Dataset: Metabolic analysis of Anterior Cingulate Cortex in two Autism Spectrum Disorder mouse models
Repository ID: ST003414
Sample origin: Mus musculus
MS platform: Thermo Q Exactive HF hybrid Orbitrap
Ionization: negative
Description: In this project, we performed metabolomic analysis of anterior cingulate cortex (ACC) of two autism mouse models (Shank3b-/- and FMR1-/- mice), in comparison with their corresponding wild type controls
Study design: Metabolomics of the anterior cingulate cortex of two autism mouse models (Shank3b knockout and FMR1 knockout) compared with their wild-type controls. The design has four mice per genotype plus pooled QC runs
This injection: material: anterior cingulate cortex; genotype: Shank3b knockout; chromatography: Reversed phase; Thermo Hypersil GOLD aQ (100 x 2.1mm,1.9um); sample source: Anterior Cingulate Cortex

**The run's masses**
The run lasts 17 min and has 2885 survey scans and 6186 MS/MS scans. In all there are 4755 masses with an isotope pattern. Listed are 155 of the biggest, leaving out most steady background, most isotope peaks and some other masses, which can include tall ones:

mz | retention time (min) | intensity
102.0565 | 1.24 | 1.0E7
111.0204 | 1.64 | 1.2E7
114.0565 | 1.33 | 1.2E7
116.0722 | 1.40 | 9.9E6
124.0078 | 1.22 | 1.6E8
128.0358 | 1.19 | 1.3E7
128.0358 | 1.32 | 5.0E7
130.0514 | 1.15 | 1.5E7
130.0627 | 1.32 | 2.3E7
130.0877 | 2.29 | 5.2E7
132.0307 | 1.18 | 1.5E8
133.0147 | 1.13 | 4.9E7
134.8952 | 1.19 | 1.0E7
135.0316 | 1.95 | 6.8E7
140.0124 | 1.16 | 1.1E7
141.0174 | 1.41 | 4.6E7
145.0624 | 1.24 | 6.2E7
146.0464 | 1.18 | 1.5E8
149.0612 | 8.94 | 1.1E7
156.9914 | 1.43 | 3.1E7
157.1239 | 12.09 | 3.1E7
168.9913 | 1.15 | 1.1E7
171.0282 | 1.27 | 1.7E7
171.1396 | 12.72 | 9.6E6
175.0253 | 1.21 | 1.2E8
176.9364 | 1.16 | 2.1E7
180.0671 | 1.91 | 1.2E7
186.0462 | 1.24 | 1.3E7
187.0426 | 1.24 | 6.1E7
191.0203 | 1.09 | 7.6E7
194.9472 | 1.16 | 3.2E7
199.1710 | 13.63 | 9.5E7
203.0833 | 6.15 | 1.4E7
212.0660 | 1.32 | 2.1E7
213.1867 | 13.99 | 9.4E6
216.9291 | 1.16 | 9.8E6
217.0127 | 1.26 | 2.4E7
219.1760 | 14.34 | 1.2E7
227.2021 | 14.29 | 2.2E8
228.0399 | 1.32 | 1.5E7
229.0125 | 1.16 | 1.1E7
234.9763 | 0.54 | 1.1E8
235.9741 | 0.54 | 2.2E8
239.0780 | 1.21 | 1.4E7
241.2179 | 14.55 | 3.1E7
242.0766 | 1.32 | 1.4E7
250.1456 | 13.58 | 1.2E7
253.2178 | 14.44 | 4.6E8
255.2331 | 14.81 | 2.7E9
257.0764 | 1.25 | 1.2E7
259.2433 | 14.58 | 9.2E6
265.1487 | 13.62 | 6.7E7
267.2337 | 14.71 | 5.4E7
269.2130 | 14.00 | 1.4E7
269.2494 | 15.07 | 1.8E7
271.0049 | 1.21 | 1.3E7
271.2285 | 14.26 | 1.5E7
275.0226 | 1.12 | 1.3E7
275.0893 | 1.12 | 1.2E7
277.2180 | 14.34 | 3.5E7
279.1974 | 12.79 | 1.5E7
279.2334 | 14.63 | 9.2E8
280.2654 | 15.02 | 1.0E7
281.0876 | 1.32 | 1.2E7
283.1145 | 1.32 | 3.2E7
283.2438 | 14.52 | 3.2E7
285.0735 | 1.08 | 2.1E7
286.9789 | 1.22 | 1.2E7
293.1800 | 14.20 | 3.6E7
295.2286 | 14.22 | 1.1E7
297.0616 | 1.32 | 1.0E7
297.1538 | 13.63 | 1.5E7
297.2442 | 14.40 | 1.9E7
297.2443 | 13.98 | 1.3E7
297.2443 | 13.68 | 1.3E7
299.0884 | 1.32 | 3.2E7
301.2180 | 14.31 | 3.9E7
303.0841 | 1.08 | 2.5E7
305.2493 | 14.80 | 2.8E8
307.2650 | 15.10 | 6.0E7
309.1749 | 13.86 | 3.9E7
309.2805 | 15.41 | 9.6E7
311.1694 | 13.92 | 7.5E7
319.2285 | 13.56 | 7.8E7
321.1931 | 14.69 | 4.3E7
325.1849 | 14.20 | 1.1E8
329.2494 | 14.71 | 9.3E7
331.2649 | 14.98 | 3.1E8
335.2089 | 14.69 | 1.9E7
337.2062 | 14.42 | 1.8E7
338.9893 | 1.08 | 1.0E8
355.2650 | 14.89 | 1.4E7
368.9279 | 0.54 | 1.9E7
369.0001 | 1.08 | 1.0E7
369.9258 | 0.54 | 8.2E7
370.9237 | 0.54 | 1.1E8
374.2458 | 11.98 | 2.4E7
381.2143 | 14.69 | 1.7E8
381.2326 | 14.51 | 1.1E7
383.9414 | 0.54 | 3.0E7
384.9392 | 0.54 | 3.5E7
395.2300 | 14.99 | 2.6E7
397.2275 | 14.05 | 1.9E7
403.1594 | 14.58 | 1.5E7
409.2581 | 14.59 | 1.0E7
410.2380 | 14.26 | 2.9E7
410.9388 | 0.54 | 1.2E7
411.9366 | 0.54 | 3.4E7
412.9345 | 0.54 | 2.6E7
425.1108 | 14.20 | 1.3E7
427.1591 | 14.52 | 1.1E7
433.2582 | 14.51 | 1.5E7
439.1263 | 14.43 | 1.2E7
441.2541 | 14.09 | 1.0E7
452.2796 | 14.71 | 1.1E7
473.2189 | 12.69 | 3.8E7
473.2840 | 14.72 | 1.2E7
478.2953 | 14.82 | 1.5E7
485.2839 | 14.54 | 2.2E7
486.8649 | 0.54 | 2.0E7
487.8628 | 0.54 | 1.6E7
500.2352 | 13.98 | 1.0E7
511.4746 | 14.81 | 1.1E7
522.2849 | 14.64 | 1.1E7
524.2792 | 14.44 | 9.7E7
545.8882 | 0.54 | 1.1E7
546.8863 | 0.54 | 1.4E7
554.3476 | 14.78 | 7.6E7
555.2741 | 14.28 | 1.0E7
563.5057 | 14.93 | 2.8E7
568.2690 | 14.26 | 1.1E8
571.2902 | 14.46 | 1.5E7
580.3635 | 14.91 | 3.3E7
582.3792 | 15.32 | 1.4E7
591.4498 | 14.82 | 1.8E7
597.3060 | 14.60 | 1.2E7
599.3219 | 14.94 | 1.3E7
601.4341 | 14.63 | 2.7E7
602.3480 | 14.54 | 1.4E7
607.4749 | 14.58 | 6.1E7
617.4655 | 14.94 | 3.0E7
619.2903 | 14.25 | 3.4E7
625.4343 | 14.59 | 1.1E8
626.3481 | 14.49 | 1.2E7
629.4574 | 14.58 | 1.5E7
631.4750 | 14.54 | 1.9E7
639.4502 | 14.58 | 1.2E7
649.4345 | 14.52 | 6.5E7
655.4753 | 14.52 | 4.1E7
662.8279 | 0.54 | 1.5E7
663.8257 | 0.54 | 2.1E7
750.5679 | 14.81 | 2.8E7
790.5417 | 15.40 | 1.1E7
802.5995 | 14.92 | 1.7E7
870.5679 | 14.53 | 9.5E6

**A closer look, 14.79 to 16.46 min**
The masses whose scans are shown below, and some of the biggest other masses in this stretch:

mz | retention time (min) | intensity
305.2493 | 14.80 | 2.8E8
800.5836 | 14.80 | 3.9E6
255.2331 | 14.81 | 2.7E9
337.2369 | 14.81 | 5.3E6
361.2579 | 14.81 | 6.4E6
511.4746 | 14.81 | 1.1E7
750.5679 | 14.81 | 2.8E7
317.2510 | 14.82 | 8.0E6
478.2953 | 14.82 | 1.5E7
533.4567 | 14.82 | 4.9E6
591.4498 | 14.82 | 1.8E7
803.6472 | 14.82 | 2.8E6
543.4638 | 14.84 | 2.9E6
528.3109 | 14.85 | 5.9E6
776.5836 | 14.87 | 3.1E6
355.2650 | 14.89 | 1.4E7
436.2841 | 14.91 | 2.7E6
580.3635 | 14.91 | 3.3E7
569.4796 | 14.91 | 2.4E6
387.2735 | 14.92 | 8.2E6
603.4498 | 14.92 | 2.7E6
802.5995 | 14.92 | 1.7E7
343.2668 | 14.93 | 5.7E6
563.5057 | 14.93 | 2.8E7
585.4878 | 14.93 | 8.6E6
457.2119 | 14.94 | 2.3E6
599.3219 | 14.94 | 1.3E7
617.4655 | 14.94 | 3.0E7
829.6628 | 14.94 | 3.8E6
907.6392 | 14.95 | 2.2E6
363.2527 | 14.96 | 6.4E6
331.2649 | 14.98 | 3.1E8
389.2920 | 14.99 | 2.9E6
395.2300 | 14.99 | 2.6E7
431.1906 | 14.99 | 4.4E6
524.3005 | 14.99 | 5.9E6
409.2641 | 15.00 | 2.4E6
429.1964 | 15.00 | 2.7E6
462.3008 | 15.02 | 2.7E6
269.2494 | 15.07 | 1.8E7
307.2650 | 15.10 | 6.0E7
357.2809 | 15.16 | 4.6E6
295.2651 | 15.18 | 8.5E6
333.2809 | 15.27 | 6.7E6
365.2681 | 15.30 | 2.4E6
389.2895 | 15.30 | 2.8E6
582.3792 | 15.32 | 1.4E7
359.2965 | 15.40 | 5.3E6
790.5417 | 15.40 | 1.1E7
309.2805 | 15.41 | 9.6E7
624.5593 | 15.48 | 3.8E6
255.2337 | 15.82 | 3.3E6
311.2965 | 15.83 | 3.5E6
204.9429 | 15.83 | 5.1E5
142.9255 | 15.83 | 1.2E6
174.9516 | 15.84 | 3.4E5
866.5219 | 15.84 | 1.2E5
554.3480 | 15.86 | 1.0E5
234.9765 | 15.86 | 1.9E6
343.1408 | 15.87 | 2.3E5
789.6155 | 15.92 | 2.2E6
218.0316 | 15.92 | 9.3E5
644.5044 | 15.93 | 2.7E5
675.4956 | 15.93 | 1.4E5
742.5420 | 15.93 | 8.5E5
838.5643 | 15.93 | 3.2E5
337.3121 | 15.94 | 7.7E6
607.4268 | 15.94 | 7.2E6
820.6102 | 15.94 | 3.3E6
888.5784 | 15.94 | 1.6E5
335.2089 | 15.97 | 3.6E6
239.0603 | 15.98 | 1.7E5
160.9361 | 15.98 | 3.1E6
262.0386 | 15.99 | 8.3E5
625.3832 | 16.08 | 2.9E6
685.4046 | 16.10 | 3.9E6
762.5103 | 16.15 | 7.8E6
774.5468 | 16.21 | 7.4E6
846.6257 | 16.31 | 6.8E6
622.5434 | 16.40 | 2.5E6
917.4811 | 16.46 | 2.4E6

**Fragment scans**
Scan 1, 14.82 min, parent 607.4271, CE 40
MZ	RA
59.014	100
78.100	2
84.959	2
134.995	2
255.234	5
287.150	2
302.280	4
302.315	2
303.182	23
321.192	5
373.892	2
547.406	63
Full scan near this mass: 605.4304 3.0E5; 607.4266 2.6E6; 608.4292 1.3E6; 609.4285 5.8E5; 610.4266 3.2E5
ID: Mass differences fit C2H4O2 to 547.406. No formula scored well. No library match.

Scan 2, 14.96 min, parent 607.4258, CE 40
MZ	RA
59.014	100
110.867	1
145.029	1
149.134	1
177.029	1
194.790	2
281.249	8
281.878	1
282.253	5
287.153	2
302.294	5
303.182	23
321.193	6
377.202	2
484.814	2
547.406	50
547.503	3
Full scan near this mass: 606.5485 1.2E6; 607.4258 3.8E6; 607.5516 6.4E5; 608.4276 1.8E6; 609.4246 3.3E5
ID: Mass differences fit C2H4O2 to 547.406. No formula scored well. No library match.

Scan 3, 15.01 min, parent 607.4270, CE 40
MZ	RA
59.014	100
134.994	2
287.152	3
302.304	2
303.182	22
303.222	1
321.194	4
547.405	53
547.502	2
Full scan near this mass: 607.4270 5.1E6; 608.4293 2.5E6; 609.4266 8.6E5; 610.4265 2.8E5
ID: Mass differences fit C2H4O2 to 547.405. Ranked ion formulas (unconfirmed): C32H63O8S- 0.13. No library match.

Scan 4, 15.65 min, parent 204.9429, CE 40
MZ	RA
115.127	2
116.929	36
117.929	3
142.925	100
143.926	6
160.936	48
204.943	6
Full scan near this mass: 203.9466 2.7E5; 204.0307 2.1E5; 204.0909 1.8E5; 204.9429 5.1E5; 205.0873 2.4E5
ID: Likely inorganic or metal-containing ion.

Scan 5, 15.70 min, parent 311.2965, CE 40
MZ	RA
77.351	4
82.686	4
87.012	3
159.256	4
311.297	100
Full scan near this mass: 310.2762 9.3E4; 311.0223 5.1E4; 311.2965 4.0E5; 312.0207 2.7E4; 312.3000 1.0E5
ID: Best ion formula, uncertain: C20H39O2-. This scan alone may not settle the call.

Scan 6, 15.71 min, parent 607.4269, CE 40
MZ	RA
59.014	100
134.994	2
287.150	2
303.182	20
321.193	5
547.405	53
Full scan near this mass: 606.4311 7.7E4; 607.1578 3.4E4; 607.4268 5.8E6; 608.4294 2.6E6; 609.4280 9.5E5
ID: Mass differences fit C2H4O2 to 547.405. Ranked ion formulas (unconfirmed): C32H63O8S- 0.20. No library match.

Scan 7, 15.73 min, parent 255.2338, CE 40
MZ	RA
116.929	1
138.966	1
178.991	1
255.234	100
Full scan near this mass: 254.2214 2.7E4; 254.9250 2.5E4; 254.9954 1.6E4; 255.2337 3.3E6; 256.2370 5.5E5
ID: The ion is C16H31O2-. May be an in-source fragment.

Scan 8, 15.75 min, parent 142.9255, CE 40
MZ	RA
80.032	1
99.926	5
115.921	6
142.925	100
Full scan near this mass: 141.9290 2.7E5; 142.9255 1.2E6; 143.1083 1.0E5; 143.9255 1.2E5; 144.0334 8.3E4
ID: Best ion formula, uncertain: C3BrN2-. This scan alone may not settle the call.

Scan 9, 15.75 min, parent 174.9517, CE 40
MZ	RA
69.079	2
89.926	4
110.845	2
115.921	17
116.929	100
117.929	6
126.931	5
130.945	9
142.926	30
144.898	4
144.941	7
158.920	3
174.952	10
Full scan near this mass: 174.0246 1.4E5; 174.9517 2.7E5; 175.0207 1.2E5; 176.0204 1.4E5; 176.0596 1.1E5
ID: Likely inorganic or metal-containing ion.

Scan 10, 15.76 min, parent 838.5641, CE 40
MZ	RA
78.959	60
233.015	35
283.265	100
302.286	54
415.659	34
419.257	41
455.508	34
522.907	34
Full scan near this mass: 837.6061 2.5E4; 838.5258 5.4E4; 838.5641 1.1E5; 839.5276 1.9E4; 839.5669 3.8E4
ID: Best ion formula, uncertain: C46H81NO10P-. This scan alone may not settle the call.
Annotated peaks: 419.257 C21H40O6P-; 302.286 C21H36N-; 283.265 C18H35O2-; 78.959 O3P-

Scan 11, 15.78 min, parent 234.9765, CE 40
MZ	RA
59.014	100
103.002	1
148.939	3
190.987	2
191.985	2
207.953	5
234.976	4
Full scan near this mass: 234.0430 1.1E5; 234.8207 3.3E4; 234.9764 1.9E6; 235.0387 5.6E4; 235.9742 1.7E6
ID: Ranked ion formulas (unconfirmed): C6H4ClN2O6- 0.13. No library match.

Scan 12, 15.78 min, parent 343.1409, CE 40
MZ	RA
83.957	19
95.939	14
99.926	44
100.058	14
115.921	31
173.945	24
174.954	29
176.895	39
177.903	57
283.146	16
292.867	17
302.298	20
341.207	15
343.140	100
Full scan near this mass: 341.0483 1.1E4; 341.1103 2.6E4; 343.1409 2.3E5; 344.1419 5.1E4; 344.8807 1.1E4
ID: Likely metal adduct ion. This scan alone may not settle the call.

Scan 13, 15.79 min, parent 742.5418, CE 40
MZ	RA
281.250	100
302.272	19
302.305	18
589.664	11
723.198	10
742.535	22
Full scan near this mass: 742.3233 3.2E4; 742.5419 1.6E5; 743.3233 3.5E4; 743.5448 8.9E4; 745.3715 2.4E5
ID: Likely formula C41H78NO8P ([M-H]-, ion C41H77NO8P-).
Annotated peaks: 742.535 precursor; 302.272 C17H36NO3-; 281.250 C18H33O2-

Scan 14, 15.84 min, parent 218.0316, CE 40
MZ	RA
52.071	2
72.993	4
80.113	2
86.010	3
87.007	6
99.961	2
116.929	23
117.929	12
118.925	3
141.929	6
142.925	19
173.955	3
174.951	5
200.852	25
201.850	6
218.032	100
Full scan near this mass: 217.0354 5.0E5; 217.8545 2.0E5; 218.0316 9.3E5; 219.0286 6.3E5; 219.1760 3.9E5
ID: Likely inorganic or metal-containing ion.

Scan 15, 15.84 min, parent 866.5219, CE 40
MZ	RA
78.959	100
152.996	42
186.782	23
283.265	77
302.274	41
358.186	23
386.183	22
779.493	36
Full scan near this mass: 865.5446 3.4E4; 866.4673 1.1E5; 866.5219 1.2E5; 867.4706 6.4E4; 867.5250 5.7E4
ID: Best ion formula, uncertain: C46H77NO12P-. Likely class: Glycerophospholipids. The spectrum may be mixed.
Annotated peaks: 386.183 C18H28NO8-; 283.265 C18H35O2-; 152.996 C3H6O5P-; 78.959 O3P-

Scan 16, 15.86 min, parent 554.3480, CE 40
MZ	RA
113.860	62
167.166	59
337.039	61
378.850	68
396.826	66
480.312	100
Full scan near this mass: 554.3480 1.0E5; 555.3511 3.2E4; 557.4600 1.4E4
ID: Tentatively the lipid LPC 16:0 (C24H50NO7P, [M+CH3COO]-). Much of the strong signal is not assigned to this ion.

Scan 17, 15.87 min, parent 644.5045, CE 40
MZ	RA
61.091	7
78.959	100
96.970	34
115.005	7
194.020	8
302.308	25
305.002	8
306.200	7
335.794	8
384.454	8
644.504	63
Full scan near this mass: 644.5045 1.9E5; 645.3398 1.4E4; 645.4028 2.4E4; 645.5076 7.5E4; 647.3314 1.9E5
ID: The ion is C36H71NO6P-.
Annotated peaks: 644.504 precursor; 302.308 C18H40NO2-; 96.970 H2O4P-; 78.959 O3P-

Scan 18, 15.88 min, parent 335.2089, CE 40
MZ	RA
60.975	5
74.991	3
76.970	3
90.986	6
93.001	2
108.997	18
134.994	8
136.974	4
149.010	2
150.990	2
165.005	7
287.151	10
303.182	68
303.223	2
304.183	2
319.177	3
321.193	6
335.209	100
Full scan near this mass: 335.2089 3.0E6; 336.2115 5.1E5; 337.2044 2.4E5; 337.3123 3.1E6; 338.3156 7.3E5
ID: Mass differences fit CH4O to 303.182. Ranked ion formulas (unconfirmed): C16H31O7- 0.86. If right, neutral C16H32O7, [M-H]-. Assuming C16H31O7-: assigned ions: 321.193 C15H29O7-, 319.177 C15H27O7-, 303.182 C15H27O6-, 287.151 C14H23O6-, 165.005 C4H5O7-, 134.994 C3H3O6-. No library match.

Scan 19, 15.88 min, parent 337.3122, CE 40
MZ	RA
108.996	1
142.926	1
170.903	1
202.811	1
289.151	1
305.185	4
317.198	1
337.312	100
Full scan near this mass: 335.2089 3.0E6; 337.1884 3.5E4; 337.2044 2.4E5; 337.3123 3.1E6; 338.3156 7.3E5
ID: Best ion formula, uncertain: C22H41O2-.

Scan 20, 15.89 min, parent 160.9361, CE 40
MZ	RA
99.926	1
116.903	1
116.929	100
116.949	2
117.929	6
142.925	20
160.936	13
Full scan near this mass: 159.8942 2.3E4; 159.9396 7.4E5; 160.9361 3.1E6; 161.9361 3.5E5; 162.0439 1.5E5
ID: Likely inorganic or metal-containing ion.

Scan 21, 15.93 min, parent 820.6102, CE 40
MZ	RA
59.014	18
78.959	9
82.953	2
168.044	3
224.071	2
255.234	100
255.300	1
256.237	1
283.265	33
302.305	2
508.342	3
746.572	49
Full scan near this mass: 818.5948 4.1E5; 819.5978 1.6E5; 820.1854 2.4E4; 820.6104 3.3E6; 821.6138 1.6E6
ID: Fragments are those of a phosphatidylcholine. Mass fits PC 16:0_18:0, C42H84NO8P, as [M+CH3COO]-. The spectrum gives chain length, not branching or attachment site.
Annotated peaks: 746.572 C41H81NO8P- loss of C3H6O2; 283.265 C18H35O2-; 255.234 C16H31O2-; 78.959 O3P-; 59.014 C2H3O2-

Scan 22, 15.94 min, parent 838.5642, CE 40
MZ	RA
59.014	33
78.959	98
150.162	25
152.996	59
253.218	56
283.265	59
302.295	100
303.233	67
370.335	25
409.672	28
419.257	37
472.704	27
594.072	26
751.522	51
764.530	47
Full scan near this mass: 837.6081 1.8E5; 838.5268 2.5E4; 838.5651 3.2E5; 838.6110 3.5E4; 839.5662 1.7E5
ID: phosphatidylcholine; PC 16:1_20:4; C44H78NO8P; [M+CH3COO]-. Chain lengths come from the fragments; sn-positions and double-bond positions are open.
Annotated peaks: 370.335 C22H44NO3-; 303.233 C20H31O2-; 283.265 C18H35O2-; 253.218 C16H29O2-; 152.996 C3H6O5P-; 78.959 O3P-; 59.014 C2H3O2-

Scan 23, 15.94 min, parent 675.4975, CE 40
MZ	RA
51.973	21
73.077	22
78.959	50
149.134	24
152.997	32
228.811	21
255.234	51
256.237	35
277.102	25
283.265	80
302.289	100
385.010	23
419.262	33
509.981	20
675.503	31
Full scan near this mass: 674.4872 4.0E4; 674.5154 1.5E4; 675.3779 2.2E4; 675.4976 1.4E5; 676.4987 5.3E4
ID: PA 16:0_18:0, C37H73O8P, [M-H]-; phosphatidic acid by its class-specific fragments.
Annotated peaks: 675.503 precursor; 283.265 C18H35O2-; 255.234 C16H31O2-; 152.997 C3H6O5P-; 149.134 C11H17-; 78.959 O3P-

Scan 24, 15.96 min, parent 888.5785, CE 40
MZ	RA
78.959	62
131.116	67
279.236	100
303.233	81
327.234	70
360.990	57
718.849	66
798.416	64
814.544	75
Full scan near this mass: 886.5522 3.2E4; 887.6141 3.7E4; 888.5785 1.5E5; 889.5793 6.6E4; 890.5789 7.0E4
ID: Lipid: PC 40:8 (C48H80NO8P, [M+CH3COO]-). Only the total of carbons and double bonds is known.
Annotated peaks: 814.544 C47H77NO8P- loss of C3H6O2; 327.234 C22H31O2-; 303.233 C20H31O2-; 78.959 O3P-

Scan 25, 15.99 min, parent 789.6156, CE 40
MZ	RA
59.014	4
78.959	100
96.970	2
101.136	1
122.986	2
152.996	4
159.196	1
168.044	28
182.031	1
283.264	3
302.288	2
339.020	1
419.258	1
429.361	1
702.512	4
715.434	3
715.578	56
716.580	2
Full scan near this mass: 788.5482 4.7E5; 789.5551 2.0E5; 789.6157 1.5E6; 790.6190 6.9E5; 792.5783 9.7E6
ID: [M+CH3COO]- of SM 36:1;O2, C41H83N2O6P.
Annotated peaks: 715.578 C40H80N2O6P- loss of C3H6O2; 168.044 C4H11NO4P-; 78.959 O3P-

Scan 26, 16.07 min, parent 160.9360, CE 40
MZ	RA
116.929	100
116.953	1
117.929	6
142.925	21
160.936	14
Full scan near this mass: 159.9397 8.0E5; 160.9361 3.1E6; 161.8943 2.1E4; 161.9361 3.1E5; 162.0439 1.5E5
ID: Likely inorganic or metal-containing ion.

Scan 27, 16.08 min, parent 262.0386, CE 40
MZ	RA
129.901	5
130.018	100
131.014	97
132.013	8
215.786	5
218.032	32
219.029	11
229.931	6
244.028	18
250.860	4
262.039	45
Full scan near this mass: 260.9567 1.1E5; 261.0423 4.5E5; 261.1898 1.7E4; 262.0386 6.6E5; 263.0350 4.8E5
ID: Likely metal adduct ion.

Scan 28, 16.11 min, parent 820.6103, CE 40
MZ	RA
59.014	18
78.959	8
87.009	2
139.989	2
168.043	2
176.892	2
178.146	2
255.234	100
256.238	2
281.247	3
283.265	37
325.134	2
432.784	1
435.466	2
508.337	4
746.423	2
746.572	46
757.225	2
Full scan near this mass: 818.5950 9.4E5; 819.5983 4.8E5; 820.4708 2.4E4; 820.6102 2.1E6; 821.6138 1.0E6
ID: Level 3: PC 16:0_18:0 | C42H84NO8P | [M+CH3COO]-.
Annotated peaks: 746.572 C41H81NO8P- loss of C3H6O2; 283.265 C18H35O2-; 255.234 C16H31O2-; 78.959 O3P-; 59.014 C2H3O2-

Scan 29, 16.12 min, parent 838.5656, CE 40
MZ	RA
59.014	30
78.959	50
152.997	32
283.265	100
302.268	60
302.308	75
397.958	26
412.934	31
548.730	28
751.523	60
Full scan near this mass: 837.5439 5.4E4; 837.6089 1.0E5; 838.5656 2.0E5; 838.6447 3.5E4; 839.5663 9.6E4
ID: Probably PS 40:4, C46H82NO10P, as [M-H]-. This scan alone may not settle the call.
Annotated peaks: 302.308 C18H40NO2-; 283.265 C18H35O2-; 152.997 C3H6O5P-; 78.959 O3P-; 59.014 C2H3O2-

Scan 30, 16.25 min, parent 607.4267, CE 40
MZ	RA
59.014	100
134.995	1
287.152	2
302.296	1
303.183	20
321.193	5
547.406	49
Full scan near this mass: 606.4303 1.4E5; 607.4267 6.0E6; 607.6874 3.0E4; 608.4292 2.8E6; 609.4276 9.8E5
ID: Mass differences fit C2H4O2 to 547.406. No formula scored well. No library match.

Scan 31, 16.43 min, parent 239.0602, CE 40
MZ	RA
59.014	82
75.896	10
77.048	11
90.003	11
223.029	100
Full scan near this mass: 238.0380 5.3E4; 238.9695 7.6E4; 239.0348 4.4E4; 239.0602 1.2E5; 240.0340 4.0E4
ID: Best ion formula, uncertain: C8H15O6S-. This scan alone may not settle the call. The spectrum may be mixed.
Annotated peaks: 223.029 C7H11O6S- loss of CH4; 59.014 C2H3O2-

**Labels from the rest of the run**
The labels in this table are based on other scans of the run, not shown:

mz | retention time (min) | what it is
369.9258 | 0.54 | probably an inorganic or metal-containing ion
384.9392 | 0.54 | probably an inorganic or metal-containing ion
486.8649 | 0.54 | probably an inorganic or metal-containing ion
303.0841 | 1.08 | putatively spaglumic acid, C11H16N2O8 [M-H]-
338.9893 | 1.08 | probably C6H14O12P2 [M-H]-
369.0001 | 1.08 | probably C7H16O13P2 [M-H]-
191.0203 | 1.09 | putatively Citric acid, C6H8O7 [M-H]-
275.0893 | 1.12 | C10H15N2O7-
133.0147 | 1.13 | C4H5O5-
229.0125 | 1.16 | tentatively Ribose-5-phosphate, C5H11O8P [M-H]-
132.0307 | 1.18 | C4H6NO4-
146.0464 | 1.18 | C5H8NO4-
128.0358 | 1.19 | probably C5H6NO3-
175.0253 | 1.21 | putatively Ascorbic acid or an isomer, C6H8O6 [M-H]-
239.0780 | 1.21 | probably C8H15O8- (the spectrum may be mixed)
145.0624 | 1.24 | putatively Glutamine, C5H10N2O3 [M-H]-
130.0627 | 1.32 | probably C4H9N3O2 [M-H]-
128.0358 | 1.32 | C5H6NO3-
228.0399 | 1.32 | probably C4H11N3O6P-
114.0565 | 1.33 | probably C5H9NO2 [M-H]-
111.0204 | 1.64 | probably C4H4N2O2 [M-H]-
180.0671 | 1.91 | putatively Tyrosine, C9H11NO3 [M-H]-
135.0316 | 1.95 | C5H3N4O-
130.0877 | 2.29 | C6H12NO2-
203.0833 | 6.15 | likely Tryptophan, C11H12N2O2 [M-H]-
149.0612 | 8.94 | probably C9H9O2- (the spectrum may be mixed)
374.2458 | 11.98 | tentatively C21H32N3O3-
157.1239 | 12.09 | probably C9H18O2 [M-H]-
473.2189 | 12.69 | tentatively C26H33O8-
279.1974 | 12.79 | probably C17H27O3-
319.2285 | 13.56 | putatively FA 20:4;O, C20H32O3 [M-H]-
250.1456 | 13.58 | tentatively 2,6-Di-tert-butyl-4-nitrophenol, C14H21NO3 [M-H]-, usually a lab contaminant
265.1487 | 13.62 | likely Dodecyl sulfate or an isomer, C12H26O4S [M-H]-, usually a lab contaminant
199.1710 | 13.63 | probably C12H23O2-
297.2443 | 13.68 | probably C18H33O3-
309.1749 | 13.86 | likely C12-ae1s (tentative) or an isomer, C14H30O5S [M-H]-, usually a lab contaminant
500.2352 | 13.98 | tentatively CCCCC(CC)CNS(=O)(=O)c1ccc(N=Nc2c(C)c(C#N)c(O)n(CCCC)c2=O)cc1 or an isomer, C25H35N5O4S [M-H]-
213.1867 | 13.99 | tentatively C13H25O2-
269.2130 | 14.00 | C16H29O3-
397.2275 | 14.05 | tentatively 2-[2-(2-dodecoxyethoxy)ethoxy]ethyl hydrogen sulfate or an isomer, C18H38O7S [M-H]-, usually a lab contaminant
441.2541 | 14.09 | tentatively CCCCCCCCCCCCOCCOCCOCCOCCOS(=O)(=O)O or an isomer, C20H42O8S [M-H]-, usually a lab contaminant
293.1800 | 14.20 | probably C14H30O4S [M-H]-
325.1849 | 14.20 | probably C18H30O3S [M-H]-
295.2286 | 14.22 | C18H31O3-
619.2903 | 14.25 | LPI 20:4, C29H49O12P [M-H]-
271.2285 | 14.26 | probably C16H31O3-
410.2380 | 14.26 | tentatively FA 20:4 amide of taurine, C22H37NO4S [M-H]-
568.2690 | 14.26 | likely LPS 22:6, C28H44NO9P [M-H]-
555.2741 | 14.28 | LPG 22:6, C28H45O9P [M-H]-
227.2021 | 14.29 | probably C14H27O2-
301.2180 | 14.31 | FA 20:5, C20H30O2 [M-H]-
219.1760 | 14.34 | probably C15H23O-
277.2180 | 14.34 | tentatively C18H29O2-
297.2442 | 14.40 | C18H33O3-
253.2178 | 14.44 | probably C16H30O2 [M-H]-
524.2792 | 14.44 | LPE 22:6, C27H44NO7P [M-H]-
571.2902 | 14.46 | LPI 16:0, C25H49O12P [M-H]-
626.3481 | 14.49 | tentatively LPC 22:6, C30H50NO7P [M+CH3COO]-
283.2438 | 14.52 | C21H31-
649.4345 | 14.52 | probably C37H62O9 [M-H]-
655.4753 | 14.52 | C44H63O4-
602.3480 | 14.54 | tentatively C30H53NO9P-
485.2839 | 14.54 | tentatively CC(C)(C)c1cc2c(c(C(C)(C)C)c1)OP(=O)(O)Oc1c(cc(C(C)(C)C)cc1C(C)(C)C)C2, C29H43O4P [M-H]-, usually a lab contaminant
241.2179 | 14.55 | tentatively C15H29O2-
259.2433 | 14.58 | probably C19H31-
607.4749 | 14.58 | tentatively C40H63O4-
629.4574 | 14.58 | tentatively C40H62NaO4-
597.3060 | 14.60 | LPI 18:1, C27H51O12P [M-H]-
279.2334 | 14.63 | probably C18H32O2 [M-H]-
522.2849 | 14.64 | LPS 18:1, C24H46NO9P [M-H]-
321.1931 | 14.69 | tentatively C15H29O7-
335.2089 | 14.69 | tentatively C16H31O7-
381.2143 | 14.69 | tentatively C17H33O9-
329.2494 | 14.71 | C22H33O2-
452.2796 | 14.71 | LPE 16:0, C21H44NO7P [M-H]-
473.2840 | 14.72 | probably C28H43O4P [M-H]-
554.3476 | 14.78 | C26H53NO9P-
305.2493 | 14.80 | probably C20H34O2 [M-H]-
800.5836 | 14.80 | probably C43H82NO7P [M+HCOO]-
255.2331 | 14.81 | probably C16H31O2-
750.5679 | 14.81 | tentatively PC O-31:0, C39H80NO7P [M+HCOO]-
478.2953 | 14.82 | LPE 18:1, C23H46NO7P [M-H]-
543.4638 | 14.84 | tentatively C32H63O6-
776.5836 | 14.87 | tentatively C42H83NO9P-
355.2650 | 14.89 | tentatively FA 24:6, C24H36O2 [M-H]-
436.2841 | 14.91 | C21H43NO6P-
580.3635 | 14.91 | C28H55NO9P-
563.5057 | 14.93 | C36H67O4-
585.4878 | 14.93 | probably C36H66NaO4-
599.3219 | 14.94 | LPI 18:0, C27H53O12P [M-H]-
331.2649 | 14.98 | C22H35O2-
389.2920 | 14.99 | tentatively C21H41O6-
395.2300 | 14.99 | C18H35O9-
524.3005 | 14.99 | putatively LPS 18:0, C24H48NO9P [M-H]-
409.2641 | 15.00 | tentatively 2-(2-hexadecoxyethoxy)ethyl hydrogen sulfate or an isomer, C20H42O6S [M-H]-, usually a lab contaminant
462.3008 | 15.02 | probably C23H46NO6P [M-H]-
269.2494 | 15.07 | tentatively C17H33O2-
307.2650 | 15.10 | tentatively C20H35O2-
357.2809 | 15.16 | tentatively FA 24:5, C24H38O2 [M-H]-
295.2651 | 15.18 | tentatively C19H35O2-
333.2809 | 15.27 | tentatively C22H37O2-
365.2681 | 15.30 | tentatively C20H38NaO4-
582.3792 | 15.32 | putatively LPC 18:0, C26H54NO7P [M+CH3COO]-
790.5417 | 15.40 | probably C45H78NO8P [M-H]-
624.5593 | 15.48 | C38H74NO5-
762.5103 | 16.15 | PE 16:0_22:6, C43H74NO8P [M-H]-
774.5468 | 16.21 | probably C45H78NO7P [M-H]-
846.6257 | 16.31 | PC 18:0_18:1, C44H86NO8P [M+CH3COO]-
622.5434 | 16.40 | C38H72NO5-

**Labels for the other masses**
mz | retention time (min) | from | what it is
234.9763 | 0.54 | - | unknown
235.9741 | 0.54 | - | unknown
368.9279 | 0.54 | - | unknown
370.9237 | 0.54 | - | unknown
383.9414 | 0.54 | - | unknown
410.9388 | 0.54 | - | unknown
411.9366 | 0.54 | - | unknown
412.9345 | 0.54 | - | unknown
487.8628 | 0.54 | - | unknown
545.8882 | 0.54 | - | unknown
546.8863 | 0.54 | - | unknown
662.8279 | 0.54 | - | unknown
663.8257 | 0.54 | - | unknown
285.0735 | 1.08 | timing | probably [M-H-H2O]- of the molecule that gives 303.0841 (putatively spaglumic acid)
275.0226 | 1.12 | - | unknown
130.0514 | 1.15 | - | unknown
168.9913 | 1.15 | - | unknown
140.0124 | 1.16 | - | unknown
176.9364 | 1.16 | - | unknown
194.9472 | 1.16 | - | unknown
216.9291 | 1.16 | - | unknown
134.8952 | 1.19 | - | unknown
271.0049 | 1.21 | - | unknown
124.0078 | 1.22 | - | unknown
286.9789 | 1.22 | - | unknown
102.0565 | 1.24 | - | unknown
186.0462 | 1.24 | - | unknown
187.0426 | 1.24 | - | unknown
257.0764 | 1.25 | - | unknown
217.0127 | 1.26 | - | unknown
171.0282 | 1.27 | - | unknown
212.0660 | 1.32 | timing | probably [M-H+CH3COONa]- of the molecule that gives 130.0627 (C4H9N3O2)
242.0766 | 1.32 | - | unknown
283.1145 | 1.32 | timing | probably [2M+Na-2H]- of the molecule that gives 130.0627 (C4H9N3O2)
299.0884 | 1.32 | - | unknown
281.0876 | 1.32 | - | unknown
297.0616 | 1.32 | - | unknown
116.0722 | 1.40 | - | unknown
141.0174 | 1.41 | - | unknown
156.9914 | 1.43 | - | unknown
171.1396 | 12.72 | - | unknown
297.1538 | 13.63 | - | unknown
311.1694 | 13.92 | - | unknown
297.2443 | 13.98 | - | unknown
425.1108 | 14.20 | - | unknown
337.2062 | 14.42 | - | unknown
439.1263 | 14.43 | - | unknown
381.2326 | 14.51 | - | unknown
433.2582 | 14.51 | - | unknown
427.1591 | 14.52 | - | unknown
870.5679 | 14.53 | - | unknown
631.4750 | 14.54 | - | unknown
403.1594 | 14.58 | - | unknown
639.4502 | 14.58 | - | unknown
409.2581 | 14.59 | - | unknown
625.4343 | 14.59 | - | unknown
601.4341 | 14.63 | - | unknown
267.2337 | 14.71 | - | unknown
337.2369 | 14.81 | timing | probably [M-H+CH3COONa]- of the molecule that gives 255.2331 (C16H32O2)
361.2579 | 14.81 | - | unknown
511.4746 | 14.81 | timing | probably [2M-H]- of the molecule that gives 255.2331 (C16H32O2)
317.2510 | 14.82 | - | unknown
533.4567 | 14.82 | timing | probably [2M+Na-2H]- of the molecule that gives 255.2331 (C16H32O2)
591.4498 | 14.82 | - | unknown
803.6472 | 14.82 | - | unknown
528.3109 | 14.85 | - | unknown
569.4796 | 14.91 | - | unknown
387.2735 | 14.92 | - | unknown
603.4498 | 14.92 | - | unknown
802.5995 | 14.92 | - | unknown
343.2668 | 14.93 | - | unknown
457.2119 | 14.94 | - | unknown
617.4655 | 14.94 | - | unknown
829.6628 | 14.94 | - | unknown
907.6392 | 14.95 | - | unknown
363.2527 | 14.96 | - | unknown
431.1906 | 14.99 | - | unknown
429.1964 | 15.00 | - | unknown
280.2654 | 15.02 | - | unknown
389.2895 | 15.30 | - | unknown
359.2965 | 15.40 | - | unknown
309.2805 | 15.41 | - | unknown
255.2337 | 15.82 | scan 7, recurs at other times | probably C16H31O2- (perhaps background, or a peak's tail)
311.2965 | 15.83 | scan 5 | tentatively C20H39O2-
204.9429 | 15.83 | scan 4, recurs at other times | probably an inorganic or metal-containing ion (perhaps background, or a peak's tail)
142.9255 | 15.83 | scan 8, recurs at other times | tentatively C3BrN2- (perhaps background, or a peak's tail)
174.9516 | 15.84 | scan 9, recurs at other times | probably an inorganic or metal-containing ion (perhaps background, or a peak's tail)
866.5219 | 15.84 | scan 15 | tentatively C46H77NO12P- (the spectrum may be mixed)
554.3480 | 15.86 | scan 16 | tentatively LPC 16:0, C24H50NO7P [M+CH3COO]- (the spectrum may be mixed)
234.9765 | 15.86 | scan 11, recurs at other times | unknown (perhaps background, or a peak's tail)
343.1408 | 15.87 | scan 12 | probably a metal adduct ion
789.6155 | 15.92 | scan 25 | SM 36:1;O2, C41H83N2O6P [M+CH3COO]-
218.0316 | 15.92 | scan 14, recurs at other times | probably an inorganic or metal-containing ion (perhaps background, or a peak's tail)
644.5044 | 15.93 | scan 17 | C36H71NO6P-
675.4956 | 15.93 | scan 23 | PA 16:0_18:0, C37H73O8P [M-H]-
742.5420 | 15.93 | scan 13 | probably C41H78NO8P [M-H]-
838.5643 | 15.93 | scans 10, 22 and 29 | PC 16:1_20:4, C44H78NO8P [M+CH3COO]-
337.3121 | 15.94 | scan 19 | tentatively C22H41O2-
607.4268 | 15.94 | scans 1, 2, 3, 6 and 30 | unknown
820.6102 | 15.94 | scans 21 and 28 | PC 16:0_18:0, C42H84NO8P [M+CH3COO]-
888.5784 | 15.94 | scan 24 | PC 40:8, C48H80NO8P [M+CH3COO]-
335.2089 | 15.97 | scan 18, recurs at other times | unknown (perhaps background, or a peak's tail)
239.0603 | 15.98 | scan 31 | tentatively C8H15O6S- (the spectrum may be mixed)
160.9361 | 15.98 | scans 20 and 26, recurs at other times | probably an inorganic or metal-containing ion (perhaps background, or a peak's tail)
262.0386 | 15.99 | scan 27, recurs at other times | probably a metal adduct ion (perhaps background, or a peak's tail)
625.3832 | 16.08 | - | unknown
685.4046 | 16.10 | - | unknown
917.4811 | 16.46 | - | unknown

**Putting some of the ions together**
- At 1.08 min, 2 masses probably come from one molecule, putatively spaglumic acid (C11H16N2O8): 303.0841 [M-H]- and 285.0735 [M-H-H2O]-.
- At 1.32 min, 3 masses probably come from one molecule, C4H9N3O2: 130.0627 [M-H]-, 212.0660 [M-H+CH3COONa]- and 283.1145 [2M+Na-2H]-.
- At 14.81 min, 4 masses probably come from one molecule, C16H32O2: 255.2331 [M-H]-, 337.2369 [M-H+CH3COONa]-, 511.4746 [2M-H]- and 533.4567 [2M+Na-2H]-.